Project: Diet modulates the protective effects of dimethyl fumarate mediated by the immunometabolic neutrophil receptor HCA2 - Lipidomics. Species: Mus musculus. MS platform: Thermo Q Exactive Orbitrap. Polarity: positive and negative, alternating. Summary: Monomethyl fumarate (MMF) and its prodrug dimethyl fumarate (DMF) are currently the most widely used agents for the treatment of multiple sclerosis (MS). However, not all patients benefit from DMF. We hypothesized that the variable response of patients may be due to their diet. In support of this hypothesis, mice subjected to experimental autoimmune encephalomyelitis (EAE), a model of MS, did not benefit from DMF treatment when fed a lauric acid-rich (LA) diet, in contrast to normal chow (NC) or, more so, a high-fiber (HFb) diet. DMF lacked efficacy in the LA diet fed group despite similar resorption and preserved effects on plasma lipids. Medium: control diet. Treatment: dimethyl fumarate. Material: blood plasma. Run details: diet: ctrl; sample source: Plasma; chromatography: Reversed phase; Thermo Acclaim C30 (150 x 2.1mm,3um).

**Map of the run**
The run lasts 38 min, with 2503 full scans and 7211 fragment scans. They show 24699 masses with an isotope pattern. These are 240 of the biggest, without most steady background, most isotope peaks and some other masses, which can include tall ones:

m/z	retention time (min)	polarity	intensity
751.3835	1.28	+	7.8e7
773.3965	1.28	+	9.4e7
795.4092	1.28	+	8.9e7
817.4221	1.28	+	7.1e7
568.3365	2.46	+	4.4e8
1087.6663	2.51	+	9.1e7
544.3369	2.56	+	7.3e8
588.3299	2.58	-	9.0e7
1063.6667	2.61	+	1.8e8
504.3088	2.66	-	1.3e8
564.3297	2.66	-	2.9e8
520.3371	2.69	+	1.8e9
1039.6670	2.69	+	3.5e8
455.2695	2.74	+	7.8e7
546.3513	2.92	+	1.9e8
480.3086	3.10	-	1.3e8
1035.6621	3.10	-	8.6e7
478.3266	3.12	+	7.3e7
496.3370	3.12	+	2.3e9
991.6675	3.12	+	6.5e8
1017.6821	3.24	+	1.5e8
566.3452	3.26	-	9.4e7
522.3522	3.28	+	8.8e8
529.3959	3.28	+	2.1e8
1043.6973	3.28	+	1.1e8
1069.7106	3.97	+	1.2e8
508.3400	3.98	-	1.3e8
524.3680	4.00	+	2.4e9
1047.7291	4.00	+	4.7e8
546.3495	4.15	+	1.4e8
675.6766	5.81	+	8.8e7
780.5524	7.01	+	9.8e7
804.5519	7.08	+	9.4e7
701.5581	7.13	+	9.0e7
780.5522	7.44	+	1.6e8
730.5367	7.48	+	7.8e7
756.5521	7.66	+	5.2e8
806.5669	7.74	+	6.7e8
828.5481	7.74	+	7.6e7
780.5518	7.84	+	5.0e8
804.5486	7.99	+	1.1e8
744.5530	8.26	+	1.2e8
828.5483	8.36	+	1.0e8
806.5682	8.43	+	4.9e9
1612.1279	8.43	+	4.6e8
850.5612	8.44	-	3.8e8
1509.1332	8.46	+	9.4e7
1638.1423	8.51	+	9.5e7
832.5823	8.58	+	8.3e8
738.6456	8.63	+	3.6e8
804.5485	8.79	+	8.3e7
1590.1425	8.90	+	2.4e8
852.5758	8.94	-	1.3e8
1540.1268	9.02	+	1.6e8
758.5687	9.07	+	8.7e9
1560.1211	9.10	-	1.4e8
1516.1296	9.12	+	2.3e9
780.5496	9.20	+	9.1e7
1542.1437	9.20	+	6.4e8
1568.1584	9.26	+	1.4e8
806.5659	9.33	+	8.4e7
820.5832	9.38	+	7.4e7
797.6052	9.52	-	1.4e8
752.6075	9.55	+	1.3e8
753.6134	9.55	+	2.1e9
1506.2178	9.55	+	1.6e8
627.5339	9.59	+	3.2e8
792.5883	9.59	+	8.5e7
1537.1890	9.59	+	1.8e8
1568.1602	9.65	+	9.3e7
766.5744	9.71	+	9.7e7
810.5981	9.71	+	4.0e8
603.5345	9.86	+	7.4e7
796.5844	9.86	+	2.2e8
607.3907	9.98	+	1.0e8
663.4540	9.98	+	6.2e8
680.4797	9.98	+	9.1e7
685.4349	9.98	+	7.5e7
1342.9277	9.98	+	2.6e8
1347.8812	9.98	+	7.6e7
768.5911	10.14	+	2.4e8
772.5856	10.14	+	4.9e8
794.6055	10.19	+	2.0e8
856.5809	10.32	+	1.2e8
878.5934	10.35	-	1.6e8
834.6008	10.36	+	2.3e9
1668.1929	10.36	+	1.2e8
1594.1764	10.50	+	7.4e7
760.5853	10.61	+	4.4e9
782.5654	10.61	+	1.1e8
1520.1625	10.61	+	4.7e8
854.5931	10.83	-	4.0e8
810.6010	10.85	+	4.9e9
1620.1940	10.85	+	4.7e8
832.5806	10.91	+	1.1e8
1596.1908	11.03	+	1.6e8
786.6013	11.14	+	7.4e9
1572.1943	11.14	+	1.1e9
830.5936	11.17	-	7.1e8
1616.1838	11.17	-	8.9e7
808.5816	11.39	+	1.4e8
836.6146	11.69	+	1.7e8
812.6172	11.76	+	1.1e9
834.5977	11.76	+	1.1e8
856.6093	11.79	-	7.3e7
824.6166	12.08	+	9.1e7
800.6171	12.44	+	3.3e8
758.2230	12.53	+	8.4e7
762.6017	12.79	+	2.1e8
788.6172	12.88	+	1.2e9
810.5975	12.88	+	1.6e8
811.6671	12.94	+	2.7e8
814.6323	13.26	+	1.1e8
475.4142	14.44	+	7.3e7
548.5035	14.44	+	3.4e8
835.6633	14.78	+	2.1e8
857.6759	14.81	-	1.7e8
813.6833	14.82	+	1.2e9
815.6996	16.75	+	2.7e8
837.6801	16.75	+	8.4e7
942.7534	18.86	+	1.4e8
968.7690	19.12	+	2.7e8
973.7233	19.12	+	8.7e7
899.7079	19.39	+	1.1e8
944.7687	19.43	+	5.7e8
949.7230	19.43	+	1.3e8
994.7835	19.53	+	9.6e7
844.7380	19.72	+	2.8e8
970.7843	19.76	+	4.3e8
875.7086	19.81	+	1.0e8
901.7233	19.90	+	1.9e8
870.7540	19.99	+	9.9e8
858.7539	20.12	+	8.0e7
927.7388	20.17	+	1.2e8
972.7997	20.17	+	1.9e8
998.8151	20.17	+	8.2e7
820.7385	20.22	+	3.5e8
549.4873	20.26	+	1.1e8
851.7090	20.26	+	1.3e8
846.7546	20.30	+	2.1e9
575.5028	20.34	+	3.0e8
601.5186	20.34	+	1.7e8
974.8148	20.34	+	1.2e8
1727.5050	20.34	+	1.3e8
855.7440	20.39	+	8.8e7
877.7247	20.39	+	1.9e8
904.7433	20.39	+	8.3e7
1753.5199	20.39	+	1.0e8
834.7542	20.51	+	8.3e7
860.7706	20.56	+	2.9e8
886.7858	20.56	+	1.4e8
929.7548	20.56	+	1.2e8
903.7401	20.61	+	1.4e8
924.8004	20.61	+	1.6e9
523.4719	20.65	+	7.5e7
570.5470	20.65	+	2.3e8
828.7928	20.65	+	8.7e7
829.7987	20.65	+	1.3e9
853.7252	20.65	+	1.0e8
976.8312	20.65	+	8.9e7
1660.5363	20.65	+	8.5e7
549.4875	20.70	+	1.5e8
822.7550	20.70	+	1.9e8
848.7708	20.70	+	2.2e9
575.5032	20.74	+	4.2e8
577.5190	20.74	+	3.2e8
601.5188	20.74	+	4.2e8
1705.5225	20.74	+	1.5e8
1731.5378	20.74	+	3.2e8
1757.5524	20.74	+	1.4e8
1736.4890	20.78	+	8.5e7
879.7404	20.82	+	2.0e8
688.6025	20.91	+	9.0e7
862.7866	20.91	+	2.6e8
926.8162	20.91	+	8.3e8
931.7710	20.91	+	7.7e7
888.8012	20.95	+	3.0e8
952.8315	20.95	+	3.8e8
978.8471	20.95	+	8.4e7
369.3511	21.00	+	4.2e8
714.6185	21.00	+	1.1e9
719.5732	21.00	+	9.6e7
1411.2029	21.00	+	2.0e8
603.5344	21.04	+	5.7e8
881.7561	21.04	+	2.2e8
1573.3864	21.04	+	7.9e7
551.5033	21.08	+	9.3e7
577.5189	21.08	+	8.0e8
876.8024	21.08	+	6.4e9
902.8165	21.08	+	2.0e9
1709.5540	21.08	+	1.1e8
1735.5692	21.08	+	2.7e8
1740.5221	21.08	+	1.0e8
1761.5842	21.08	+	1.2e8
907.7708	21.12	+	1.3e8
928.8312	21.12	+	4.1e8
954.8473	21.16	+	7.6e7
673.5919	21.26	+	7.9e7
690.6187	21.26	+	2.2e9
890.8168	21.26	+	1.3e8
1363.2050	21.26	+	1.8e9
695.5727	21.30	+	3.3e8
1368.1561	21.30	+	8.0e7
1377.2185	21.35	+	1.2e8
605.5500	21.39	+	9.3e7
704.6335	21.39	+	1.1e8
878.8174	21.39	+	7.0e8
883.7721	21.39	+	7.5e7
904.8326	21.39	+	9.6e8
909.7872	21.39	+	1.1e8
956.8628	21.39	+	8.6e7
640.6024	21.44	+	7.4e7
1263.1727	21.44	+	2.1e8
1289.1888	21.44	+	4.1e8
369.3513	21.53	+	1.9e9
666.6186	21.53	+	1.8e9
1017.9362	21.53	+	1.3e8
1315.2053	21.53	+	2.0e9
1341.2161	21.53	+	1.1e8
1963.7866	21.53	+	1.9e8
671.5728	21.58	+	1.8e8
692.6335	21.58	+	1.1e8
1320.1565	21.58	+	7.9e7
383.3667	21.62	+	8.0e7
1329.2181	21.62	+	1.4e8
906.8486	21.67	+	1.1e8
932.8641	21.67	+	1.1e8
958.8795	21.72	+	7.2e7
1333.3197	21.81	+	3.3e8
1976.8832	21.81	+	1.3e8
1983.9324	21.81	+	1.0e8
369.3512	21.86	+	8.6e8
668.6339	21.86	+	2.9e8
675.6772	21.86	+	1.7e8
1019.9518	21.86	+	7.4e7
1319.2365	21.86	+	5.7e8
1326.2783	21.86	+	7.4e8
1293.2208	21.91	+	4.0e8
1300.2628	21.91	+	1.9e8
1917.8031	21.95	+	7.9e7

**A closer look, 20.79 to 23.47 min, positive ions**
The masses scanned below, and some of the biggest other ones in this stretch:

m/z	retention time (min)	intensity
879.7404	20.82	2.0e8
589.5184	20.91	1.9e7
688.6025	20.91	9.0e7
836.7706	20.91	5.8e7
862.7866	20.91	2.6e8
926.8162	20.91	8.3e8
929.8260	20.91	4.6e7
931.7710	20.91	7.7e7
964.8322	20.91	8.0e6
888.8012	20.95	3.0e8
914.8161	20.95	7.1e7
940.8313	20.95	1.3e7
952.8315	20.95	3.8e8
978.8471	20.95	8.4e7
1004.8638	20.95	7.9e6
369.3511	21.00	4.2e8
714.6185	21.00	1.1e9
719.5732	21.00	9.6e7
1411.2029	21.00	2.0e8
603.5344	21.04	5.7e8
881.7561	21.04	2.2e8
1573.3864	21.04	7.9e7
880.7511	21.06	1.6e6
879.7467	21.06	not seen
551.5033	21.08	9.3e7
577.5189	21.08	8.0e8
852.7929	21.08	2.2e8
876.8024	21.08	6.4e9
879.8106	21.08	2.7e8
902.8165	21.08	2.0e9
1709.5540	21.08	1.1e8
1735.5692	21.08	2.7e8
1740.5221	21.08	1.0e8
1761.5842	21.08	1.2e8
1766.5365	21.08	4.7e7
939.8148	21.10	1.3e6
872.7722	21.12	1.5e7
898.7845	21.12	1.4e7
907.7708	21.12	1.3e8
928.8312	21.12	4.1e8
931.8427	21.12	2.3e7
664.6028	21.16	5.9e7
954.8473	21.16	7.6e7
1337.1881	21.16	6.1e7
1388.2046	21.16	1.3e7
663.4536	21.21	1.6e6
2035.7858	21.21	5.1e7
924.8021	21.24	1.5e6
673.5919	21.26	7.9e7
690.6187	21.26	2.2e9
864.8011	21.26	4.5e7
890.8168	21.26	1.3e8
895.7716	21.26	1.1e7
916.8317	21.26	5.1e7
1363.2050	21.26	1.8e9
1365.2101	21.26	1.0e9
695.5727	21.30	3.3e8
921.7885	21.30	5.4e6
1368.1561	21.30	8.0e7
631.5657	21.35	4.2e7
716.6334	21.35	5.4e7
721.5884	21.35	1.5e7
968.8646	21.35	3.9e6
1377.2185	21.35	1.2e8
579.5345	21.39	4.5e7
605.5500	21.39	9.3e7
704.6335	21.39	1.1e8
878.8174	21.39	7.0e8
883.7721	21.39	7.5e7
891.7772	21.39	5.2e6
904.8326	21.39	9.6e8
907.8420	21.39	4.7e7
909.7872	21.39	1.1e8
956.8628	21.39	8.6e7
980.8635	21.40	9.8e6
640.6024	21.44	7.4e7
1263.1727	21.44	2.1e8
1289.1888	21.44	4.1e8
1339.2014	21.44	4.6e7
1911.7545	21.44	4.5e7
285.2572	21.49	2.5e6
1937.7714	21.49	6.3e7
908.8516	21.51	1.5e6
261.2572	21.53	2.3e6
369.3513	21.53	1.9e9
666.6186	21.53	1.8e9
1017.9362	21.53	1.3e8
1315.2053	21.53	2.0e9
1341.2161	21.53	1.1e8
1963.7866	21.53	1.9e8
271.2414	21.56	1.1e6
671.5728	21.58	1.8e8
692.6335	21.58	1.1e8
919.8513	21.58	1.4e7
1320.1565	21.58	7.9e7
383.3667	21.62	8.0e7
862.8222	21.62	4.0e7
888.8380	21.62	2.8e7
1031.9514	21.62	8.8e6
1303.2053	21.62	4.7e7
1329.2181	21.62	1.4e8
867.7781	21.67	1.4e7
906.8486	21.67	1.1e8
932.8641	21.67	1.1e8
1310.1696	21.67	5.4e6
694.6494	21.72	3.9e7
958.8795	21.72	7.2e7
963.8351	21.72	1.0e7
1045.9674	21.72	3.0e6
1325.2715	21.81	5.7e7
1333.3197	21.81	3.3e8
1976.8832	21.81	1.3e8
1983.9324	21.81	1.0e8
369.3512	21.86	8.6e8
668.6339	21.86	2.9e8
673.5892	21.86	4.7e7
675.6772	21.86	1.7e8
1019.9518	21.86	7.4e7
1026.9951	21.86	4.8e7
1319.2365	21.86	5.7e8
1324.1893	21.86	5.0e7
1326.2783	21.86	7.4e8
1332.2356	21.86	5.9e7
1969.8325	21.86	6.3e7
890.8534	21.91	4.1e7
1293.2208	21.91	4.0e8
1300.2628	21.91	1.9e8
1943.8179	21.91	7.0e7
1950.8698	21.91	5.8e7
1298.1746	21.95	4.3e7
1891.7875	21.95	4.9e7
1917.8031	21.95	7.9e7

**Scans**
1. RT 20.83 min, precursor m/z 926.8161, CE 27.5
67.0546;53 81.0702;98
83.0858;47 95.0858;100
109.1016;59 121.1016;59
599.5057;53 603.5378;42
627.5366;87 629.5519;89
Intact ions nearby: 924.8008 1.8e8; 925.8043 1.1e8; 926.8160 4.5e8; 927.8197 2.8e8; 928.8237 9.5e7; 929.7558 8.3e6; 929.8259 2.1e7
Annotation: triacylglycerol; TG 56:5; C59H104O6; [M+NH4]+. Sum composition; the individual chains are not resolved.
Annotated peaks:
  m/z 67.0546 C5H7+
  m/z 81.0702 C6H9+
  m/z 83.0858 C6H11+
  m/z 95.0858 C7H11+
  m/z 109.1016 C8H13+
  m/z 121.1016 C9H13+
  m/z 599.5057 C39H67O4+
  m/z 603.5378 C39H71O4+
  m/z 627.5366 C41H71O4+
  m/z 629.5519 C41H73O4+

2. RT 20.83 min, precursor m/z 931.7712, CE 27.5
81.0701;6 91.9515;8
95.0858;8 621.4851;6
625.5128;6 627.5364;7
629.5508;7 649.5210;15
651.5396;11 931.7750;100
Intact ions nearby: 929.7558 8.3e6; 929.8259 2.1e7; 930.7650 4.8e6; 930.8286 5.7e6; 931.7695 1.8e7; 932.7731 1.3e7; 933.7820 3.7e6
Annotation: Comes out with scan 1, and together they fit one molecule, C59H104O6, as [M+NH4]+ there and [M+Na]+ here. The ion is then C59H104NaO6+.
Annotated peaks:
  m/z 81.0701 C6H9+
  m/z 95.0858 C7H11+
  m/z 931.7750 precursor

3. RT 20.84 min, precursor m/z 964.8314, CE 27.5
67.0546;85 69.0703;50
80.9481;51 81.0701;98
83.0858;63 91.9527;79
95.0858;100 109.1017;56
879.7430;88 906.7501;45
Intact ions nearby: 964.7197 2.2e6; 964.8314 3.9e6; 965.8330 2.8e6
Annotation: Ion formula C62H110NO6+; adduct and structure open. (p = 0.93).
Annotated peaks:
  m/z 67.0546 C5H7+
  m/z 69.0703 C5H9+
  m/z 81.0701 C6H9+
  m/z 83.0858 C6H11+
  m/z 95.0858 C7H11+
  m/z 109.1017 C8H13+
  m/z 879.7430 C57H99O6+ (C5H11N lost)

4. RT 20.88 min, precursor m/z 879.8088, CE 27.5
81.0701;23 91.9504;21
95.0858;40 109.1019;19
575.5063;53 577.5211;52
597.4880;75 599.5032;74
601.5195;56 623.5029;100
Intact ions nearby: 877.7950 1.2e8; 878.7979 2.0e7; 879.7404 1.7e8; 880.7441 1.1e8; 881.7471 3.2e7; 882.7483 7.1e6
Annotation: Ion formula C54H107N2O6+; adduct and structure open. This ion alone may not settle the call. (p = 0.98) The spectrum may be mixed.
Annotated peaks:
  m/z 81.0701 C6H9+
  m/z 95.0858 C7H11+
  m/z 109.1019 C8H13+
  m/z 597.4880 C34H65N2O6+
  m/z 599.5032 C34H67N2O6+
  m/z 601.5195 C34H69N2O6+

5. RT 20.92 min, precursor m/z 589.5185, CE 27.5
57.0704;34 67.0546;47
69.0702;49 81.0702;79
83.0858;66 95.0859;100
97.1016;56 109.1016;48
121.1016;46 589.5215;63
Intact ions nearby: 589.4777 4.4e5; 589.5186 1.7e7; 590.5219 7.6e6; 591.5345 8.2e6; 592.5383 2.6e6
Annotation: Ion formula C38H69O4+; adduct and structure open. (p = 0.99). Likely class: Glycerolipids.
Annotated peaks:
  m/z 57.0704 C4H9+
  m/z 67.0546 C5H7+
  m/z 69.0702 C5H9+
  m/z 81.0702 C6H9+
  m/z 83.0858 C6H11+
  m/z 95.0859 C7H11+
  m/z 97.1016 C7H13+
  m/z 109.1016 C8H13+
  m/z 121.1016 C9H13+
  m/z 589.5215 precursor

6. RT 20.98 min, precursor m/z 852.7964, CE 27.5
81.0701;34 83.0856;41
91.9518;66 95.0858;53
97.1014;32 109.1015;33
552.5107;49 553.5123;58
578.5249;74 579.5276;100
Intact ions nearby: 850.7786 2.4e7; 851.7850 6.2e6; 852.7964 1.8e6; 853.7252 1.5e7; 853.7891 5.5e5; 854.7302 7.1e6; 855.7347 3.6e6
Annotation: Best ion formula, uncertain: C53H106NO6+. (p = 0.74). Likely class: Glycerolipids.
Annotated peaks:
  m/z 81.0701 C6H9+
  m/z 83.0856 C6H11+
  m/z 95.0858 C7H11+
  m/z 97.1014 C7H13+
  m/z 109.1015 C8H13+

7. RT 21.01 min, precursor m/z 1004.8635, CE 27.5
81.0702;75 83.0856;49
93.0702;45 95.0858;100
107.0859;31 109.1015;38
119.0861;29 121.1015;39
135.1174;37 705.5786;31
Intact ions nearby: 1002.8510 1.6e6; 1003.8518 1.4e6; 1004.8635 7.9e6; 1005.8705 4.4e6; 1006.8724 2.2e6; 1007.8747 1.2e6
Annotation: triacylglycerol; TG 62:8; C65H110O6; [M+NH4]+.
Annotated peaks:
  m/z 81.0702 C6H9+
  m/z 83.0856 C6H11+
  m/z 93.0702 C7H9+
  m/z 95.0858 C7H11+
  m/z 107.0859 C8H11+
  m/z 109.1015 C8H13+
  m/z 119.0861 C9H11+
  m/z 121.1015 C9H13+
  m/z 135.1174 C10H15+
  m/z 705.5786 C47H77O4+

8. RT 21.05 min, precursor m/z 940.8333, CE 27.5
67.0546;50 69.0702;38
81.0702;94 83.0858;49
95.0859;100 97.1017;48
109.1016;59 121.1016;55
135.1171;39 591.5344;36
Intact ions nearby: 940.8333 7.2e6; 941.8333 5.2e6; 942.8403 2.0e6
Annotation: triacylglycerol; TG 57:5; C60H106O6; [M+NH4]+.
Annotated peaks:
  m/z 67.0546 C5H7+
  m/z 69.0702 C5H9+
  m/z 81.0702 C6H9+
  m/z 83.0858 C6H11+
  m/z 95.0859 C7H11+
  m/z 97.1017 C7H13+
  m/z 109.1016 C8H13+
  m/z 121.1016 C9H13+
  m/z 135.1171 C10H15+
  m/z 591.5344 C38H71O4+

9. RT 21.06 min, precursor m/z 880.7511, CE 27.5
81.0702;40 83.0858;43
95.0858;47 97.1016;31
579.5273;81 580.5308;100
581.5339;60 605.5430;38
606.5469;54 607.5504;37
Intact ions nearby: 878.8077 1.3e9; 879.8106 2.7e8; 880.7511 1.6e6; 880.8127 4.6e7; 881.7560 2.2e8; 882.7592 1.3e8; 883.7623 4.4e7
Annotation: Best ion formula, uncertain: C55H100NaO6+. The selected precursor is its M+1 isotope peak. (p = 0.63) The spectrum may be mixed.

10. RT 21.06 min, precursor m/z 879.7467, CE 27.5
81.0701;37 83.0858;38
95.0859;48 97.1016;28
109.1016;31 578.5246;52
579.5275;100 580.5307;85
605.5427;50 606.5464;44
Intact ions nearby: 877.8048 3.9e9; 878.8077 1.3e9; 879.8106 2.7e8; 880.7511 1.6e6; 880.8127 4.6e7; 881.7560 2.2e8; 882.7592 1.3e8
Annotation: Best ion formula, uncertain: C55H100NaO6+. A better scan would help confirm this. (p = 0.79).
Annotated peaks:
  m/z 81.0701 C6H9+
  m/z 83.0858 C6H11+
  m/z 95.0859 C7H11+
  m/z 97.1016 C7H13+
  m/z 109.1016 C8H13+

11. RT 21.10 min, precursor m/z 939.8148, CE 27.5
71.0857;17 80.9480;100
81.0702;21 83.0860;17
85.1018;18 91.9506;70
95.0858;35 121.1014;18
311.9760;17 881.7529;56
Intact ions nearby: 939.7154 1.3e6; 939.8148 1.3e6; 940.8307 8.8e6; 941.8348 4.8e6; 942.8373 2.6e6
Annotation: Best ion formula, uncertain: C59H107N2O6+. This ion alone may not settle the call. The spectrum may be mixed.

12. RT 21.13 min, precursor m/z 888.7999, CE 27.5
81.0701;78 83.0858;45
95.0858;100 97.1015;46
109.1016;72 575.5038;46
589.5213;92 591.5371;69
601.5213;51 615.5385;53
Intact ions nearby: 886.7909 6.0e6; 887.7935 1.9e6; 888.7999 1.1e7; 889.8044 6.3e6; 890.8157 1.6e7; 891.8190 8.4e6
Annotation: Ion formula C56H106NO6+; adduct and structure open. (p = 1.00). Likely class: Glycerolipids.
Annotated peaks:
  m/z 81.0701 C6H9+
  m/z 83.0858 C6H11+
  m/z 95.0858 C7H11+
  m/z 97.1015 C7H13+
  m/z 109.1016 C8H13+
  m/z 575.5038 C37H67O4+
  m/z 589.5213 C38H69O4+
  m/z 591.5371 C38H71O4+
  m/z 601.5213 C39H69O4+
  m/z 615.5385 C40H71O4+

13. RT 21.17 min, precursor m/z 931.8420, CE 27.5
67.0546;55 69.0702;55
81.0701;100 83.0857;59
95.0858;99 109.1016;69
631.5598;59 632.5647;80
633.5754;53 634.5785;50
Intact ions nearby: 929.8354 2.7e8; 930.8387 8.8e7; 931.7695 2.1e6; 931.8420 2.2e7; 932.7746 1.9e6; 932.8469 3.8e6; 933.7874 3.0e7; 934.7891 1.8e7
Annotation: Ion formula C58H111N2O6+; adduct and structure open. This ion alone may not settle the call. (p = 0.98).
Annotated peaks:
  m/z 67.0546 C5H7+
  m/z 69.0702 C5H9+
  m/z 81.0701 C6H9+
  m/z 83.0857 C6H11+
  m/z 95.0858 C7H11+
  m/z 109.1016 C8H13+
  m/z 631.5598 C36H75N2O6+
  m/z 632.5647 C40H74NO4+
  m/z 633.5754 C36H77N2O6+
  m/z 634.5785 C40H76NO4+

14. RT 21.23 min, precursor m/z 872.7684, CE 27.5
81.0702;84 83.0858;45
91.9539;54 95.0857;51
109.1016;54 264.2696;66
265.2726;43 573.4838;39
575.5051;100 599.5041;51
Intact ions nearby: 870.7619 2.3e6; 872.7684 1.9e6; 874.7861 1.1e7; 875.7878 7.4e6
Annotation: Ion formula C55H102NO6+; adduct and structure open. (p = 1.00). Likely class: Glycerolipids.
Annotated peaks:
  m/z 81.0702 C6H9+
  m/z 83.0858 C6H11+
  m/z 95.0857 C7H11+
  m/z 109.1016 C8H13+
  m/z 264.2696 C18H34N+
  m/z 575.5051 C37H67O4+
  m/z 599.5041 C39H67O4+

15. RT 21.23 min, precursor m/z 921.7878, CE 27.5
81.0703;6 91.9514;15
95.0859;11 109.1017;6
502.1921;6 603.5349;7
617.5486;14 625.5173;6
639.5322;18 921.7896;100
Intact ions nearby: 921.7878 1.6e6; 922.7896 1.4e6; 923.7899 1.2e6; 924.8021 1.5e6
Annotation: Likely formula C58H106O6 ([M+Na]+, ion C58H106NaO6+). (p = 0.91). Likely class: Glycerolipids.
Annotated peaks:
  m/z 81.0703 C6H9+
  m/z 95.0859 C7H11+
  m/z 109.1017 C8H13+
  m/z 921.7896 precursor

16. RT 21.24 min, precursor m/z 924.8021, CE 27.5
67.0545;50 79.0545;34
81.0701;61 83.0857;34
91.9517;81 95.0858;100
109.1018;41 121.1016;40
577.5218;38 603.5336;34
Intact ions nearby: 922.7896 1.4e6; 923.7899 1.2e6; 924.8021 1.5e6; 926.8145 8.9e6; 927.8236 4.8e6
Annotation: Ion formula C57H107NNaO6+; adduct and structure open. This ion alone may not settle the call. (p = 0.91).
Annotated peaks:
  m/z 67.0545 C5H7+
  m/z 79.0545 C6H7+
  m/z 81.0701 C6H9+
  m/z 83.0857 C6H11+
  m/z 95.0858 C7H11+
  m/z 109.1018 C8H13+
  m/z 121.1016 C9H13+

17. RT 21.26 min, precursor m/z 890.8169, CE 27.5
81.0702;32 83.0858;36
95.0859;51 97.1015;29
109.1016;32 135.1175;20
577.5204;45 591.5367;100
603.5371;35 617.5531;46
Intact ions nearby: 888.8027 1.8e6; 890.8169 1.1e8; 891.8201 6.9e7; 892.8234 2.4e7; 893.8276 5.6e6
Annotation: [M+NH4]+ of TG 53:2, C56H104O6 (rule-based lipid annotation). Only the total of carbons and double bonds is known.
Annotated peaks:
  m/z 81.0702 C6H9+
  m/z 83.0858 C6H11+
  m/z 95.0859 C7H11+
  m/z 97.1015 C7H13+
  m/z 109.1016 C8H13+
  m/z 135.1175 C10H15+
  m/z 577.5204 C37H69O4+
  m/z 591.5367 C38H71O4+
  m/z 603.5371 C39H71O4+
  m/z 617.5531 C40H73O4+

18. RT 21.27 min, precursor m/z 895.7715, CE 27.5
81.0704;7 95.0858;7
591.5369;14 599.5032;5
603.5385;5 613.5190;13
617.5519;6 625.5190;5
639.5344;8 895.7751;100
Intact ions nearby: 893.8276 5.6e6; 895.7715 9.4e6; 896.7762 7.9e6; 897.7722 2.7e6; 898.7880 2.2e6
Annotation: Appears at about the same time as scan 17, and the two masses fit one molecule, C56H104O6, as [M+NH4]+ there and [M+Na]+ here. That would make the ion C56H104NaO6+.
Annotated peaks:
  m/z 81.0704 C6H9+
  m/z 95.0858 C7H11+
  m/z 625.5190 C39H70NaO4+
  m/z 639.5344 C40H72NaO4+
  m/z 895.7751 precursor

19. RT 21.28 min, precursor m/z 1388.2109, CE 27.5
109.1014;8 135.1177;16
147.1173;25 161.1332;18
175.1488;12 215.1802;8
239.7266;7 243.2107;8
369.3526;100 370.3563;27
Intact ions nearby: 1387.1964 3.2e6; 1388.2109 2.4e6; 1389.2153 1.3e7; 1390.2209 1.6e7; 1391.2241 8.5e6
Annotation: Low-mass fragments fit 161.1332 C12H17+, 147.1173 C11H15+, 135.1177 C10H15+, 109.1014 C8H13+.

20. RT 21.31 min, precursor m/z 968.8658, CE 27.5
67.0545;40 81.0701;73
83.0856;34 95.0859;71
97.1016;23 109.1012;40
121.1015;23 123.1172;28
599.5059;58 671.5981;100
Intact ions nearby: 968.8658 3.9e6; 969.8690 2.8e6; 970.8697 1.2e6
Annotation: Lipid: TG 59:5 (C62H110O6, [M+NH4]+). Only the total of carbons and double bonds is known.
Annotated peaks:
  m/z 67.0545 C5H7+
  m/z 81.0701 C6H9+
  m/z 83.0856 C6H11+
  m/z 95.0859 C7H11+
  m/z 97.1016 C7H13+
  m/z 109.1012 C8H13+
  m/z 121.1015 C9H13+
  m/z 123.1172 C9H15+
  m/z 599.5059 C39H67O4+
  m/z 671.5981 C44H79O4+

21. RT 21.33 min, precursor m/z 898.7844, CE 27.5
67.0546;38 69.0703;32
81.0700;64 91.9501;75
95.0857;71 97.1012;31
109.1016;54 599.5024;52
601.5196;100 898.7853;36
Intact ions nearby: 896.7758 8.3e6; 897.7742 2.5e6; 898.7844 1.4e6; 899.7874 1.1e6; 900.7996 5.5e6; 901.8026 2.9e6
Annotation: Ion formula C57H104NO6+; adduct and structure open. (p = 0.99). Likely class: Glycerolipids.
Annotated peaks:
  m/z 67.0546 C5H7+
  m/z 69.0703 C5H9+
  m/z 81.0700 C6H9+
  m/z 95.0857 C7H11+
  m/z 97.1012 C7H13+
  m/z 109.1016 C8H13+
  m/z 599.5024 C39H67O4+
  m/z 601.5196 C39H69O4+
  m/z 898.7853 precursor

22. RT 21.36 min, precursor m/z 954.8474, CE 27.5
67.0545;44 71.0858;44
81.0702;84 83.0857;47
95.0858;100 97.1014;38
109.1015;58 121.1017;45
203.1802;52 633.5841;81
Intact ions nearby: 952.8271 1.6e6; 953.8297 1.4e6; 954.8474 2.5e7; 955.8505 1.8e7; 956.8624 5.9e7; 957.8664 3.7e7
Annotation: Likely formula C61H108O6 ([M+NH4]+, ion C61H112NO6+). (p = 0.95). Likely class: Glycerolipids.
Annotated peaks:
  m/z 67.0545 C5H7+
  m/z 71.0858 C5H11+
  m/z 81.0702 C6H9+
  m/z 83.0857 C6H11+
  m/z 95.0858 C7H11+
  m/z 97.1014 C7H13+
  m/z 109.1015 C8H13+
  m/z 121.1017 C9H13+
  m/z 203.1802 C15H23+
  m/z 633.5841 C41H77O4+

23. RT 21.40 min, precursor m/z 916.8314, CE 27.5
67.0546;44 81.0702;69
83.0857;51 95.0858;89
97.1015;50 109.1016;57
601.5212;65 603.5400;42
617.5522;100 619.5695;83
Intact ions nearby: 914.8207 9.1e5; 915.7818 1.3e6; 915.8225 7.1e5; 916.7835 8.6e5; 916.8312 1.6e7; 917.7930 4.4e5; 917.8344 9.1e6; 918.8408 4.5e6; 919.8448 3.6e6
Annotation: Appears at about the same time as scan 15, and the two masses fit one molecule, C58H106O6, as [M+Na]+ there and [M+NH4]+ here. Level 3: TG 55:3 | C58H106O6 | [M+NH4]+.
Annotated peaks:
  m/z 67.0546 C5H7+
  m/z 81.0702 C6H9+
  m/z 83.0857 C6H11+
  m/z 95.0858 C7H11+
  m/z 97.1015 C7H13+
  m/z 109.1016 C8H13+
  m/z 601.5212 C39H69O4+
  m/z 603.5400 C39H71O4+
  m/z 617.5522 C40H73O4+
  m/z 619.5695 C40H75O4+

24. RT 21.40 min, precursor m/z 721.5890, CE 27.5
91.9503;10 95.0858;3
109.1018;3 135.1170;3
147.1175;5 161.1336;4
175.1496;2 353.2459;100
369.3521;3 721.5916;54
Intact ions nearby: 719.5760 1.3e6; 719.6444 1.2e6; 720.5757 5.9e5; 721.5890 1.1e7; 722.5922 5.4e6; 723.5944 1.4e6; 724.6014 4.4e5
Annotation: A weak lead: CE 22:5, C49H78O2, [M+Na]+. (p = 0.65).
Annotated peaks:
  m/z 147.1175 C11H15+
  m/z 721.5916 precursor

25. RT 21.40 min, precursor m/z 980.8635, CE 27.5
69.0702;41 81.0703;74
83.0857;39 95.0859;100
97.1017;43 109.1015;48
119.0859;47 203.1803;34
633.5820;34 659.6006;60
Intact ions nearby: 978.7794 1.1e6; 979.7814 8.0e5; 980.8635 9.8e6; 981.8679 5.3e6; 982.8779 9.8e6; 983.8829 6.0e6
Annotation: Lipid: TG 60:6 (C63H110O6, [M+NH4]+). Sum composition; the individual chains are not resolved.
Annotated peaks:
  m/z 69.0702 C5H9+
  m/z 81.0703 C6H9+
  m/z 83.0857 C6H11+
  m/z 95.0859 C7H11+
  m/z 97.1017 C7H13+
  m/z 109.1015 C8H13+
  m/z 119.0859 C9H11+
  m/z 203.1803 C15H23+
  m/z 633.5820 C41H77O4+
  m/z 659.6006 C43H79O4+

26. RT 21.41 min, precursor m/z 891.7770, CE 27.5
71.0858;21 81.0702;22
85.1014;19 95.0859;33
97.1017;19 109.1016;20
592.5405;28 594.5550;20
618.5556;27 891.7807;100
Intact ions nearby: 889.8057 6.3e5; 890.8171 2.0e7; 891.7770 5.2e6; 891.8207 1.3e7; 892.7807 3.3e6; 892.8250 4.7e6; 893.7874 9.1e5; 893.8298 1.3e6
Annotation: Low-mass fragments fit 109.1016 C8H13+, 97.1017 C7H13+, 95.0859 C7H11+, 85.1014 C6H13+, 81.0702 C6H9+, 71.0858 C5H11+. The spectrum may be mixed.

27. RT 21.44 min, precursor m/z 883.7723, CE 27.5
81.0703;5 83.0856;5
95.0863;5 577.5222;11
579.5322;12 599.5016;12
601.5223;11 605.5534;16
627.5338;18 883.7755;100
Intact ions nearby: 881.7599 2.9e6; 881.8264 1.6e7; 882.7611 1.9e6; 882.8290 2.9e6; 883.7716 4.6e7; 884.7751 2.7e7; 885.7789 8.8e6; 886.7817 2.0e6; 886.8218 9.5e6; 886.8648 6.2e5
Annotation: Likely formula C55H104O6 ([M+Na]+, ion C55H104NaO6+). (p = 0.93). Likely class: Glycerolipids.
Annotated peaks:
  m/z 81.0703 C6H9+
  m/z 83.0856 C6H11+
  m/z 95.0863 C7H11+
  m/z 599.5016 C37H68NaO4+
  m/z 627.5338 C39H72NaO4+
  m/z 883.7755 precursor

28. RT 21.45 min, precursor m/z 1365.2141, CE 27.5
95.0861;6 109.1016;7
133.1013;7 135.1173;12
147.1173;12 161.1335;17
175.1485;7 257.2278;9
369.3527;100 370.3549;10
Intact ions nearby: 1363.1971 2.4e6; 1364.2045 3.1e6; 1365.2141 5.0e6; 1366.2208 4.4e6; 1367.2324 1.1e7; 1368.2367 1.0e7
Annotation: Low-mass fragments fit 161.1335 C12H17+, 147.1173 C11H15+, 135.1173 C10H15+, 133.1013 C10H13+, 109.1016 C8H13+, 95.0861 C7H11+.

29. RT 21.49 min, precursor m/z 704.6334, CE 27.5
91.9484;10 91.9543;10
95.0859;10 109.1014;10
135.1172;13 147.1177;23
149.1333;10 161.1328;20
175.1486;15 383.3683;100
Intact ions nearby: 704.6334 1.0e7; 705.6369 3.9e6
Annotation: Likely formula C48H78O2 ([M+NH4]+, ion C48H82NO2+). (p = 0.96). Likely class: Steroids and steroid derivatives.
Annotated peaks:
  m/z 95.0859 C7H11+
  m/z 109.1014 C8H13+
  m/z 135.1172 C10H15+
  m/z 147.1177 C11H15+
  m/z 149.1333 C11H17+
  m/z 161.1328 C12H17+
  m/z 175.1486 C13H19+
  m/z 383.3683 C28H47+
Structure candidates for C48H78O2 [M+NH4]+, most likely first:
  CCCCCC=CCC=CCC=CCCCCCCC(=O)OC1CCC2(C)C(=CCC3C2CCC2(C)C(C(C)C=CC(C)C(C)C)CCC32)C1 (50%)
  CCC=CCC=CCC=CCC=CCCCCCC(=O)OC1CCC2(C)C(=CCC3C2CCC2(C)C(C(C)CCC(CC)C(C)C)CCC32)C1 (6%)
  not listed (44%)

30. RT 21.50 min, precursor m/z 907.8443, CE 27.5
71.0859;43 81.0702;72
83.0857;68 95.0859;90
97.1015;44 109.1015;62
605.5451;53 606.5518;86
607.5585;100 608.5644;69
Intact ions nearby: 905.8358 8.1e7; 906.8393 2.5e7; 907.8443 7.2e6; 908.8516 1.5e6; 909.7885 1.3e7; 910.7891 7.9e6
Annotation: Ion formula C56H111N2O6+; adduct and structure open. This ion alone may not settle the call. (p = 0.98).
Annotated peaks:
  m/z 71.0859 C5H11+
  m/z 81.0702 C6H9+
  m/z 83.0857 C6H11+
  m/z 95.0859 C7H11+
  m/z 97.1015 C7H13+
  m/z 109.1015 C8H13+
  m/z 605.5451 C34H73N2O6+
  m/z 606.5518 C38H72NO4+
  m/z 608.5644 C38H74NO4+

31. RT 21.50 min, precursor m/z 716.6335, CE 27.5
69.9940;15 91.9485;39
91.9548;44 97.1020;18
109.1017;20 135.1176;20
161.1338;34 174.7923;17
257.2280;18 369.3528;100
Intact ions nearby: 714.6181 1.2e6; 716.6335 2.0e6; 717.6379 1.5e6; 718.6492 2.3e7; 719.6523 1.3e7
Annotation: Elutes with scan 24, and together they fit one molecule, C49H78O2, as [M+Na]+ there and [M+NH4]+ here. The ion is then C49H82NO2+.
Annotated peaks:
  m/z 97.1020 C7H13+
  m/z 109.1017 C8H13+
  m/z 135.1176 C10H15+
  m/z 161.1338 C12H17+
  m/z 257.2280 C19H29+
  m/z 369.3528 C27H45+

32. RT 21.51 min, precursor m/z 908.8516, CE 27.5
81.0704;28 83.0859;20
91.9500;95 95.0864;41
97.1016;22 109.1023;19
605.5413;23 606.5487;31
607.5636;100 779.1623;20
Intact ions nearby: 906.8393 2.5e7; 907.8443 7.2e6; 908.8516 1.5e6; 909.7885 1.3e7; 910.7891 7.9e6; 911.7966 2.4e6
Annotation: Low-mass fragments fit 109.1023 C8H13+, 97.1016 C7H13+, 95.0864 C7H11+, 83.0859 C6H11+, 81.0704 C6H9+.

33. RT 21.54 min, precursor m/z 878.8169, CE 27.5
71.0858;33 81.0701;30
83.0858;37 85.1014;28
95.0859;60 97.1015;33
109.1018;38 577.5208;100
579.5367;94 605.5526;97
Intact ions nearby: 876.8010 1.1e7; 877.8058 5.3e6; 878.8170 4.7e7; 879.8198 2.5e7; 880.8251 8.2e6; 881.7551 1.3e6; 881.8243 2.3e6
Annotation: Elutes with scan 27, and the two masses fit one molecule, C55H104O6, as [M+Na]+ there and [M+NH4]+ here. triacylglycerol; TG 52:1; C55H104O6; [M+NH4]+.
Annotated peaks:
  m/z 71.0858 C5H11+
  m/z 81.0701 C6H9+
  m/z 83.0858 C6H11+
  m/z 85.1014 C6H13+
  m/z 95.0859 C7H11+
  m/z 97.1015 C7H13+
  m/z 109.1018 C8H13+
  m/z 577.5208 C37H69O4+
  m/z 579.5367 C37H71O4+
  m/z 605.5526 C39H73O4+

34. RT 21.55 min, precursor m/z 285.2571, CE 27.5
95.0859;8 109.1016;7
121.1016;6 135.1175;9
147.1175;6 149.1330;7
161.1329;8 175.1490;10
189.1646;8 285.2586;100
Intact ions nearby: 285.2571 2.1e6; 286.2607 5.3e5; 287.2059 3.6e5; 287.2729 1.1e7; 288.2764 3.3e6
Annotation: Ion formula C21H33+; adduct and structure open. (p = 1.00). Likely class: Steroids and steroid derivatives.
Annotated peaks:
  m/z 95.0859 C7H11+
  m/z 109.1016 C8H13+
  m/z 121.1016 C9H13+
  m/z 135.1175 C10H15+
  m/z 147.1175 C11H15+
  m/z 149.1330 C11H17+
  m/z 161.1329 C12H17+
  m/z 175.1490 C13H19+
  m/z 189.1646 C14H21+ (C7H12 lost)
  m/z 285.2586 precursor
Structure candidates, most likely first:
  pregnanediol, CC(O)C1CCC2C3CCC4CC(O)CCC4(C)C3CCC12C as [M+H-2H2O]+ (45%)
  5alpha-pregnene-3beta-ol, C=CC1CCC2C3CCC4CC(O)CCC4(C)C3CCC12C as [M+H-H2O]+ (4%)
  not listed (51%)

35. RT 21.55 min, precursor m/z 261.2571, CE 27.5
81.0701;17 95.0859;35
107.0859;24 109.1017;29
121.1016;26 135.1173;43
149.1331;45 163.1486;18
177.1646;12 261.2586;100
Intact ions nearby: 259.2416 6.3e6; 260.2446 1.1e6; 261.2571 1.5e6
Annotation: Ion formula C19H33+; adduct and structure open. (p = 1.00). Likely class: Unsaturated hydrocarbons.
Annotated peaks:
  m/z 81.0701 C6H9+
  m/z 95.0859 C7H11+
  m/z 107.0859 C8H11+
  m/z 109.1017 C8H13+
  m/z 121.1016 C9H13+
  m/z 135.1173 C10H15+
  m/z 149.1331 C11H17+
  m/z 163.1486 C12H19+ (C7H14 lost)
  m/z 177.1646 C13H21+ (C6H12 lost)
  m/z 261.2586 precursor

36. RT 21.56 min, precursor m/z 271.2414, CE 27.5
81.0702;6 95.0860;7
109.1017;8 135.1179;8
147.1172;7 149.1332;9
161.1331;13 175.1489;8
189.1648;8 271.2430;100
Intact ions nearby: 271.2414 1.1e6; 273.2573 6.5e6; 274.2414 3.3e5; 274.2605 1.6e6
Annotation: Ion formula C20H31+; adduct and structure open. (p = 1.00).
Annotated peaks:
  m/z 81.0702 C6H9+
  m/z 95.0860 C7H11+
  m/z 109.1017 C8H13+
  m/z 135.1179 C10H15+
  m/z 147.1172 C11H15+
  m/z 149.1332 C11H17+
  m/z 161.1331 C12H17+
  m/z 175.1489 C13H19+ (C7H12 lost)
  m/z 189.1648 C14H21+ (C6H10 lost)
  m/z 271.2430 precursor

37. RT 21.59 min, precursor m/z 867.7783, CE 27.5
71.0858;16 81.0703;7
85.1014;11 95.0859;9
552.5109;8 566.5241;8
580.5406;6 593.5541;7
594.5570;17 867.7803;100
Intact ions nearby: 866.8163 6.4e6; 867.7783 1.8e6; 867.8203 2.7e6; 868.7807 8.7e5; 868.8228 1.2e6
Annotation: Best ion formula, uncertain: C55H104NaO5+.
Annotated peaks:
  m/z 71.0858 C5H11+
  m/z 81.0703 C6H9+
  m/z 85.1014 C6H13+
  m/z 95.0859 C7H11+
  m/z 867.7803 precursor

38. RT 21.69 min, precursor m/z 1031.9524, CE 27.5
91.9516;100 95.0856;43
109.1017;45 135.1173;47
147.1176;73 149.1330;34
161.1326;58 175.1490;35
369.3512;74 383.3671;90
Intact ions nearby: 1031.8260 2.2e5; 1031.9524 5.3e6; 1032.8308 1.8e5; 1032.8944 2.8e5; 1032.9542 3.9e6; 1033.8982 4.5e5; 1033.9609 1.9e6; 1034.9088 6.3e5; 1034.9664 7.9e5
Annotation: Low-mass fragments fit 161.1326 C12H17+, 149.1330 C11H17+, 147.1176 C11H15+, 135.1173 C10H15+, 109.1017 C8H13+, 95.0856 C7H11+.

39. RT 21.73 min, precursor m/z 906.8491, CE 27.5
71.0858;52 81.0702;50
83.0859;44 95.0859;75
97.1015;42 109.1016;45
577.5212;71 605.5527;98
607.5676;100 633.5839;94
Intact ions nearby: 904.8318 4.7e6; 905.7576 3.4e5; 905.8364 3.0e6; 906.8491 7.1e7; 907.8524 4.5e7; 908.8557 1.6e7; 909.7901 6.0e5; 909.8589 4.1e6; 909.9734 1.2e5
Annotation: Level 3: TG 54:1 | C57H108O6 | [M+NH4]+. Only the total of carbons and double bonds is known.
Annotated peaks:
  m/z 71.0858 C5H11+
  m/z 81.0702 C6H9+
  m/z 83.0859 C6H11+
  m/z 95.0859 C7H11+
  m/z 97.1015 C7H13+
  m/z 109.1016 C8H13+
  m/z 577.5212 C37H69O4+
  m/z 605.5527 C39H73O4+
  m/z 607.5676 C39H75O4+
  m/z 633.5839 C41H77O4+

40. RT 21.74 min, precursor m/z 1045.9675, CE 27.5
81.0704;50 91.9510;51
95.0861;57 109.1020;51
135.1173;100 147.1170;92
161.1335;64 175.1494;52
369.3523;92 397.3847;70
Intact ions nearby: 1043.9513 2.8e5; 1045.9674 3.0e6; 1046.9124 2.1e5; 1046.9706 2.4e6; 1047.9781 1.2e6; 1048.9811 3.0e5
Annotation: Low-mass fragments fit 161.1335 C12H17+, 147.1170 C11H15+, 135.1173 C10H15+, 109.1020 C8H13+, 95.0861 C7H11+, 81.0704 C6H9+.

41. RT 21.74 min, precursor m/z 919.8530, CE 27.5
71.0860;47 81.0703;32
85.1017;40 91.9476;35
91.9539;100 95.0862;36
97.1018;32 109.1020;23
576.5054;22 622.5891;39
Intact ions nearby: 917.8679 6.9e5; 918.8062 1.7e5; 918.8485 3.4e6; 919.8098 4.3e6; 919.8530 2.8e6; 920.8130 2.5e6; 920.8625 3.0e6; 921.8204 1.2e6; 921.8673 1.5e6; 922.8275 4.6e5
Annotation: Ion formula C58H112NO6+; adduct and structure open. (p = 0.91) Likely class: Glycerolipids. The selected precursor is its M+1 isotope peak. The spectrum may be mixed.

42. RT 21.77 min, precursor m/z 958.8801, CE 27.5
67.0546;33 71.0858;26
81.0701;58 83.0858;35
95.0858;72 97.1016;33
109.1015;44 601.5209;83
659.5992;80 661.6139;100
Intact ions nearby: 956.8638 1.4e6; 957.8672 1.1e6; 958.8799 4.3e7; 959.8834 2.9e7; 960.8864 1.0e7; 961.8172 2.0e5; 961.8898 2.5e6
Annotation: Level 3: TG 58:3 | C61H112O6 | [M+NH4]+. Sum composition; the individual chains are not resolved.
Annotated peaks:
  m/z 67.0546 C5H7+
  m/z 71.0858 C5H11+
  m/z 81.0701 C6H9+
  m/z 83.0858 C6H11+
  m/z 95.0858 C7H11+
  m/z 97.1016 C7H13+
  m/z 109.1015 C8H13+
  m/z 601.5209 C39H69O4+
  m/z 659.5992 C43H79O4+
  m/z 661.6139 C43H81O4+

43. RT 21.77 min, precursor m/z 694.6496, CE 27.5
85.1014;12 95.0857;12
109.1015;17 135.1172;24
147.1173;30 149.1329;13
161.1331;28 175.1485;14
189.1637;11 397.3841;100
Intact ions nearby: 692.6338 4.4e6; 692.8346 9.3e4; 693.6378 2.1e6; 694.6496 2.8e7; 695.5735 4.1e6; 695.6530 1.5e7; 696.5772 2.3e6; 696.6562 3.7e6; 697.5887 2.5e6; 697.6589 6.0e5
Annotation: Likely formula C47H80O2 ([M+NH4]+, ion C47H84NO2+). (p = 0.98). Likely class: Steroids and steroid derivatives.
Annotated peaks:
  m/z 85.1014 C6H13+
  m/z 95.0857 C7H11+
  m/z 109.1015 C8H13+
  m/z 135.1172 C10H15+
  m/z 147.1173 C11H15+
  m/z 149.1329 C11H17+
  m/z 161.1331 C12H17+
  m/z 175.1485 C13H19+
  m/z 189.1637 C14H21+
  m/z 397.3841 C29H49+
Structure candidates for C47H80O2 [M+NH4]+, most likely first:
  CCCCCCCCC=CCC=CCCCCC(=O)OC1CCC2(C)C(=CCC3C2CCC2(C)C(C(C)CCC(CC)C(C)C)CCC32)C1 (in silico) (9%)
  CCCCCCCCCC=CC=CCCCCCC(=O)OC1CCC2(C)C(=CCC3C2CCC2(C)C(C(C)CCC(C)C(C)C)CCC32)C1 (4%)
  not listed (87%)

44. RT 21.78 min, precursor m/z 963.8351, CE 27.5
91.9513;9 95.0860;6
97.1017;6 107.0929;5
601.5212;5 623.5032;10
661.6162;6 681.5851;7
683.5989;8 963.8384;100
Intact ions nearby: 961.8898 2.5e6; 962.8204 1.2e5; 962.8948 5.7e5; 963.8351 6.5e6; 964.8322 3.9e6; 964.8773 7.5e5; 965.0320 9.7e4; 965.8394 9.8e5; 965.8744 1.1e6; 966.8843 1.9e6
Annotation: Appears at about the same time as scan 42, and together they fit one molecule, C61H112O6, as [M+NH4]+ there and [M+Na]+ here. That would make the ion C61H112NaO6+.
Annotated peaks:
  m/z 95.0860 C7H11+
  m/z 97.1017 C7H13+
  m/z 623.5032 C39H68NaO4+
  m/z 963.8384 precursor

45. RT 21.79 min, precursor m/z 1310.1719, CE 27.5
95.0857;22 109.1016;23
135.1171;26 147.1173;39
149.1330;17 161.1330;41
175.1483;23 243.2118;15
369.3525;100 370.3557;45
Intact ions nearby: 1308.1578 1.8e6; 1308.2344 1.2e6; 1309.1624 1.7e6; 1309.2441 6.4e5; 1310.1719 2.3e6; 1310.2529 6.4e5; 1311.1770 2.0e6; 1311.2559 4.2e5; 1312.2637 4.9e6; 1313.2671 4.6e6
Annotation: Low-mass fragments fit 161.1330 C12H17+, 149.1330 C11H17+, 147.1173 C11H15+, 135.1171 C10H15+, 109.1016 C8H13+, 95.0857 C7H11+.

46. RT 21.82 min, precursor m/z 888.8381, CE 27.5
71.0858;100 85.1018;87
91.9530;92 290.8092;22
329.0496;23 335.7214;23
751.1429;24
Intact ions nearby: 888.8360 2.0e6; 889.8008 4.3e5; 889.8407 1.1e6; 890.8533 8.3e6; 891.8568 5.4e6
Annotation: Best ion formula, uncertain: C57H110NO5+.
Annotated peaks:
  m/z 71.0858 C5H11+
  m/z 85.1018 C6H13+

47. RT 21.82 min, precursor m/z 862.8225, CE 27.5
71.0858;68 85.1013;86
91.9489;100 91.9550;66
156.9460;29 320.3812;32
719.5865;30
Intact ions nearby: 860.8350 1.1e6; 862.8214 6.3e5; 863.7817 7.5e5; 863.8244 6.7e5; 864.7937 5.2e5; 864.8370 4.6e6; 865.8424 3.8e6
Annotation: Ion formula C55H108NO5+; adduct and structure open. A better scan would help confirm this. Much of the strong signal is not assigned to this ion.

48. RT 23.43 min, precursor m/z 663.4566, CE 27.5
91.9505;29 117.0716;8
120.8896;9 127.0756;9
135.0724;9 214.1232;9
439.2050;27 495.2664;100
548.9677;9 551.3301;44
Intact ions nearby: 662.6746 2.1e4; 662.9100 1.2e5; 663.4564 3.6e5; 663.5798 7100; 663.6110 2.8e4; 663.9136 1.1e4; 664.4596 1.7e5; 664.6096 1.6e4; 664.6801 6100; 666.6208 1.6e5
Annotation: [M+H]+ of C42H63O4P; probably Tris(2,4-di-tert-butylphenyl)phosphate, CC(C)(C)c1ccc(OP(=O)(Oc2ccc(C(C)(C)C)cc2C(C)(C)C)Oc2ccc(C(C)(C)C)cc2C(C)(C)C)c(C(C)(C)C)c1 or a near isomer. (p = 0.85).
Annotated peaks:
  m/z 439.2050 C26H32O4P+
  m/z 495.2664 C30H40O4P+
  m/z 551.3301 C34H48O4P+
Structure candidates for C42H63O4P [M+H]+, most likely first:
  Tris(2,4-di-tert-butylphenyl)phosphate, CC(C)(C)c1ccc(OP(=O)(Oc2ccc(C(C)(C)C)cc2C(C)(C)C)Oc2ccc(C(C)(C)C)cc2C(C)(C)C)c(C(C)(C)C)c1 (37%)
  tris(3,5-ditert-butylphenyl) phosphate, CC(C)(C)c1cc(OP(=O)(Oc2cc(C(C)(C)C)cc(C(C)(C)C)c2)Oc2cc(C(C)(C)C)cc(C(C)(C)C)c2)cc(C(C)(C)C)c1 (4%)
  not listed (59%)

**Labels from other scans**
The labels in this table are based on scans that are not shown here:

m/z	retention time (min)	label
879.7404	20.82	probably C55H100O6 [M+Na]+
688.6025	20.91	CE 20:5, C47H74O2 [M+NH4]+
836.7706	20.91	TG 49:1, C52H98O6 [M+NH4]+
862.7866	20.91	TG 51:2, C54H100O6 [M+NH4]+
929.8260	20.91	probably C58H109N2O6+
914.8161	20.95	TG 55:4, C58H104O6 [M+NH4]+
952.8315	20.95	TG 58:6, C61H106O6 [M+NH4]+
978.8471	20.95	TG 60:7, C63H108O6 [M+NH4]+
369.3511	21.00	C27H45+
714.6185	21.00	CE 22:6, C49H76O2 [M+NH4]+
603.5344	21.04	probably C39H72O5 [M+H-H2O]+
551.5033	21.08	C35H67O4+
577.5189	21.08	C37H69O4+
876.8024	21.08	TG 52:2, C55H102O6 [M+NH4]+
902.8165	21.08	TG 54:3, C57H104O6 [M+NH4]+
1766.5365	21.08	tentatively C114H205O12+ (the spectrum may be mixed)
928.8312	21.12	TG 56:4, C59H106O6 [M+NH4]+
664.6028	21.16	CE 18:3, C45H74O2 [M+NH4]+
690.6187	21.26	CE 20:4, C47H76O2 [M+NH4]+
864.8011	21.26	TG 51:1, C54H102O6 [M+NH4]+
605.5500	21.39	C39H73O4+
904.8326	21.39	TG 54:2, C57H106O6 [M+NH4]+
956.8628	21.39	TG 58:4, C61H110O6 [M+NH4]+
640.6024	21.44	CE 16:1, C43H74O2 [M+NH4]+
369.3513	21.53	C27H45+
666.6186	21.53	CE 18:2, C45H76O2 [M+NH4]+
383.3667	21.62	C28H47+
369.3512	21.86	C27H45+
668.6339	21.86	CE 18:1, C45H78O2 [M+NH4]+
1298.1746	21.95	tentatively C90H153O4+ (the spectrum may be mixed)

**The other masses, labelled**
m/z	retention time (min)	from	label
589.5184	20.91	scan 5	C38H69O4+
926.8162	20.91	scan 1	TG 56:5, C59H104O6 [M+NH4]+
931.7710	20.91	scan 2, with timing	probably [M+Na]+ of the molecule that gives 926.8162 (TG 56:5)
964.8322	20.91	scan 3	C62H110NO6+
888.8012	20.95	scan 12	C56H106NO6+
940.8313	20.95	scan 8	TG 57:5, C60H106O6 [M+NH4]+
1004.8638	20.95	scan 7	TG 62:8, C65H110O6 [M+NH4]+
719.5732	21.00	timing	probably [M+Na]+ of the molecule that gives 714.6185 (CE 22:6)
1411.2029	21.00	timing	probably [2M+NH4]+ of the molecule that gives 714.6185 (CE 22:6)
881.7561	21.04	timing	probably [M+Na]+ of the molecule that gives 876.8024 (TG 52:2)
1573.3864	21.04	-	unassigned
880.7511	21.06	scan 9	perhaps an isotope peak of C55H100NaO6+
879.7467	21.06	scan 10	tentatively C55H100NaO6+ (not in the survey scan, so doubtful)
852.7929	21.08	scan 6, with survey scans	probably an isotope peak of 850.7866, and not the ion that its scan alone suggests
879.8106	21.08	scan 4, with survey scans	probably an isotope peak of 876.8024, and not the ion that its scan alone suggests
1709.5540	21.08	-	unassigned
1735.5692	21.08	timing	probably [2M+NH4]+ of the molecule that gives 876.8024 (TG 52:2)
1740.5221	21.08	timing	probably [2M+Na]+ of the molecule that gives 876.8024 (TG 52:2)
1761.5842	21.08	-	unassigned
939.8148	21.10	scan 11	tentatively C59H107N2O6+ (the spectrum may be mixed)
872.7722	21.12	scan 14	C55H102NO6+
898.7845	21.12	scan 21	C57H104NO6+
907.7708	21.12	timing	probably [M+Na]+ of the molecule that gives 902.8165 (TG 54:3)
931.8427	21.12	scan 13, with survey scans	probably an isotope peak of 928.8312, and not the ion that its scan alone suggests
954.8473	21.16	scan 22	probably C61H108O6 [M+NH4]+
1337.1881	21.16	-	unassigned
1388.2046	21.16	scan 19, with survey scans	probably an isotope peak of 1387.1987
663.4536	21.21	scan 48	likely Tris(2,4-di-tert-butylphenyl)phosphate or an isomer, C42H63O4P [M+H]+, usually a lab contaminant
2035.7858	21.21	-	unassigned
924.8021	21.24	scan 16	probably C57H107NNaO6+
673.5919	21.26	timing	probably [M+H]+ of the molecule that gives 690.6187 (CE 20:4)
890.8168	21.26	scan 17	TG 53:2, C56H104O6 [M+NH4]+
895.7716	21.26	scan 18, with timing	probably [M+Na]+ of the molecule that gives 890.8168 (TG 53:2)
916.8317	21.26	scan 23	TG 55:3, C58H106O6 [M+NH4]+
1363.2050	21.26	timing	probably [2M+NH4]+ of the molecule that gives 690.6187 (CE 20:4)
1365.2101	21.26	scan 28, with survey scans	probably an isotope peak of 1363.2050
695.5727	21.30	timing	probably [M+Na]+ of the molecule that gives 690.6187 (CE 20:4)
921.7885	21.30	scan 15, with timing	probably [M+Na]+ of the molecule that gives 916.8317 (TG 55:3)
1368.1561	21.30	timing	probably [2M+Na]+ of the molecule that gives 690.6187 (CE 20:4)
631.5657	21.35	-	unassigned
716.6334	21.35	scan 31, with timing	probably [M+NH4]+ of the molecule that gives 721.5884 (tentatively CE 22:5)
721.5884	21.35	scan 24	tentatively CE 22:5, C49H78O2 [M+Na]+
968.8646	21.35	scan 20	TG 59:5, C62H110O6 [M+NH4]+
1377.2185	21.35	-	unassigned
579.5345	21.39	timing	probably an in-source fragment of the molecule that gives 878.8174 (TG 52:1)
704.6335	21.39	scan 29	probably C48H78O2 [M+NH4]+
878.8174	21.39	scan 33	TG 52:1, C55H104O6 [M+NH4]+
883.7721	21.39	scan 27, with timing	probably [M+Na]+ of the molecule that gives 878.8174 (TG 52:1)
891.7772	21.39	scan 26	unassigned
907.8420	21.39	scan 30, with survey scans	probably an isotope peak of 904.8326, and not the ion that its scan alone suggests
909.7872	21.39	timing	probably [M+Na]+ of the molecule that gives 904.8326 (TG 54:2)
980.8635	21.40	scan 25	TG 60:6, C63H110O6 [M+NH4]+
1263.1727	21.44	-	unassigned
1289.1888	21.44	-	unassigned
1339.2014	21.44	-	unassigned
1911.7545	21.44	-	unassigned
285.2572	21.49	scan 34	C21H33+
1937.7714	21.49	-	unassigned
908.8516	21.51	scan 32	unassigned
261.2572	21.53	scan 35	C19H33+
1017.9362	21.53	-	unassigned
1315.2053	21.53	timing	probably [2M+NH4]+ of the molecule that gives 666.6186 (CE 18:2)
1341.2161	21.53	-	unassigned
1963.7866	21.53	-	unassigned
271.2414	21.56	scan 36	C20H31+
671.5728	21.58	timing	probably [M+Na]+ of the molecule that gives 666.6186 (CE 18:2)
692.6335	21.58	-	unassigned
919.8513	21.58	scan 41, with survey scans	probably an isotope peak of 918.8478
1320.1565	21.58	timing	probably [2M+Na]+ of the molecule that gives 666.6186 (CE 18:2)
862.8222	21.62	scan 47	probably C55H108NO5+ (the spectrum may be mixed)
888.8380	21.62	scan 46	tentatively C57H110NO5+
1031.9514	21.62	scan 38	unassigned
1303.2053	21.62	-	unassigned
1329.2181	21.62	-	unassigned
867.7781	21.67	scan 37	tentatively C55H104NaO5+
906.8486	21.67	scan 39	TG 54:1, C57H108O6 [M+NH4]+
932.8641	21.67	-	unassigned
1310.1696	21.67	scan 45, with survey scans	probably an isotope peak of 1308.1598
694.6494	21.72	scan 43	probably C47H80O2 [M+NH4]+
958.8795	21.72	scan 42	TG 58:3, C61H112O6 [M+NH4]+
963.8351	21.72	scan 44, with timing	probably [M+Na]+ of the molecule that gives 958.8795 (TG 58:3)
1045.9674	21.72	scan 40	unassigned
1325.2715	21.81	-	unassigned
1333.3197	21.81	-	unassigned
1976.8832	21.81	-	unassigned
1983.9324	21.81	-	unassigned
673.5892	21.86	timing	probably [M+Na]+ of the molecule that gives 668.6339 (CE 18:1)
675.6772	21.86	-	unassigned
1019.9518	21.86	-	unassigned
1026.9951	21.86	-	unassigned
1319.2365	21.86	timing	probably [2M+NH4]+ of the molecule that gives 668.6339 (CE 18:1)
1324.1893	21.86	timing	probably [2M+Na]+ of the molecule that gives 668.6339 (CE 18:1)
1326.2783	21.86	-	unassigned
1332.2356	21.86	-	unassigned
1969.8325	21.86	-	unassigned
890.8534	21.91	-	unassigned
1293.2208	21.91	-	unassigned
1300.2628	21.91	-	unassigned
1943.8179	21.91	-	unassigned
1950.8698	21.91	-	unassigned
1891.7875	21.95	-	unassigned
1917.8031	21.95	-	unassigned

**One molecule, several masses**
- At 20.91 min, 2 masses probably come from one molecule, TG 56:5 (C59H104O6): 926.8162 [M+NH4]+ and 931.7710 [M+Na]+.
- At 21.00 min, 3 masses probably come from one molecule, CE 22:6 (C49H76O2): 714.6185 [M+NH4]+, 719.5732 [M+Na]+ and 1411.2029 [2M+NH4]+.
- At 21.08 min, 4 masses probably come from one molecule, TG 52:2 (C55H102O6): 876.8024 [M+NH4]+, 881.7561 [M+Na]+, 1740.5221 [2M+Na]+ and 1735.5692 [2M+NH4]+.
- At 21.08 min, 2 masses probably come from one molecule, TG 54:3 (C57H104O6): 902.8165 [M+NH4]+ and 907.7708 [M+Na]+.
- At 21.26 min, 2 masses probably come from one molecule, TG 53:2 (C56H104O6): 890.8168 [M+NH4]+ and 895.7716 [M+Na]+.
- At 21.26 min, 2 masses probably come from one molecule, TG 55:3 (C58H106O6): 916.8317 [M+NH4]+ and 921.7885 [M+Na]+.
- At 21.26 min, 5 masses probably come from one molecule, CE 20:4 (C47H76O2): 690.6187 [M+NH4]+, 673.5919 [M+H]+, 695.5727 [M+Na]+, 1368.1561 [2M+Na]+ and 1363.2050 [2M+NH4]+.
- At 21.35 min, 2 masses probably come from one molecule, tentatively CE 22:5 (C49H78O2): 721.5884 [M+Na]+ and 716.6334 [M+NH4]+.
- At 21.39 min, 3 masses probably come from one molecule, TG 52:1 (C55H104O6): 878.8174 [M+NH4]+, 883.7721 [M+Na]+ and 579.5345 fragment.
- At 21.39 min, 2 masses probably come from one molecule, TG 54:2 (C57H106O6): 904.8326 [M+NH4]+ and 909.7872 [M+Na]+.
- At 21.53 min, 4 masses probably come from one molecule, CE 18:2 (C45H76O2): 666.6186 [M+NH4]+, 671.5728 [M+Na]+, 1320.1565 [2M+Na]+ and 1315.2053 [2M+NH4]+.
- At 21.72 min, 2 masses probably come from one molecule, TG 58:3 (C61H112O6): 958.8795 [M+NH4]+ and 963.8351 [M+Na]+.
- At 21.86 min, 4 masses probably come from one molecule, CE 18:1 (C45H78O2): 668.6339 [M+NH4]+, 673.5892 [M+Na]+, 1324.1893 [2M+Na]+ and 1319.2365 [2M+NH4]+.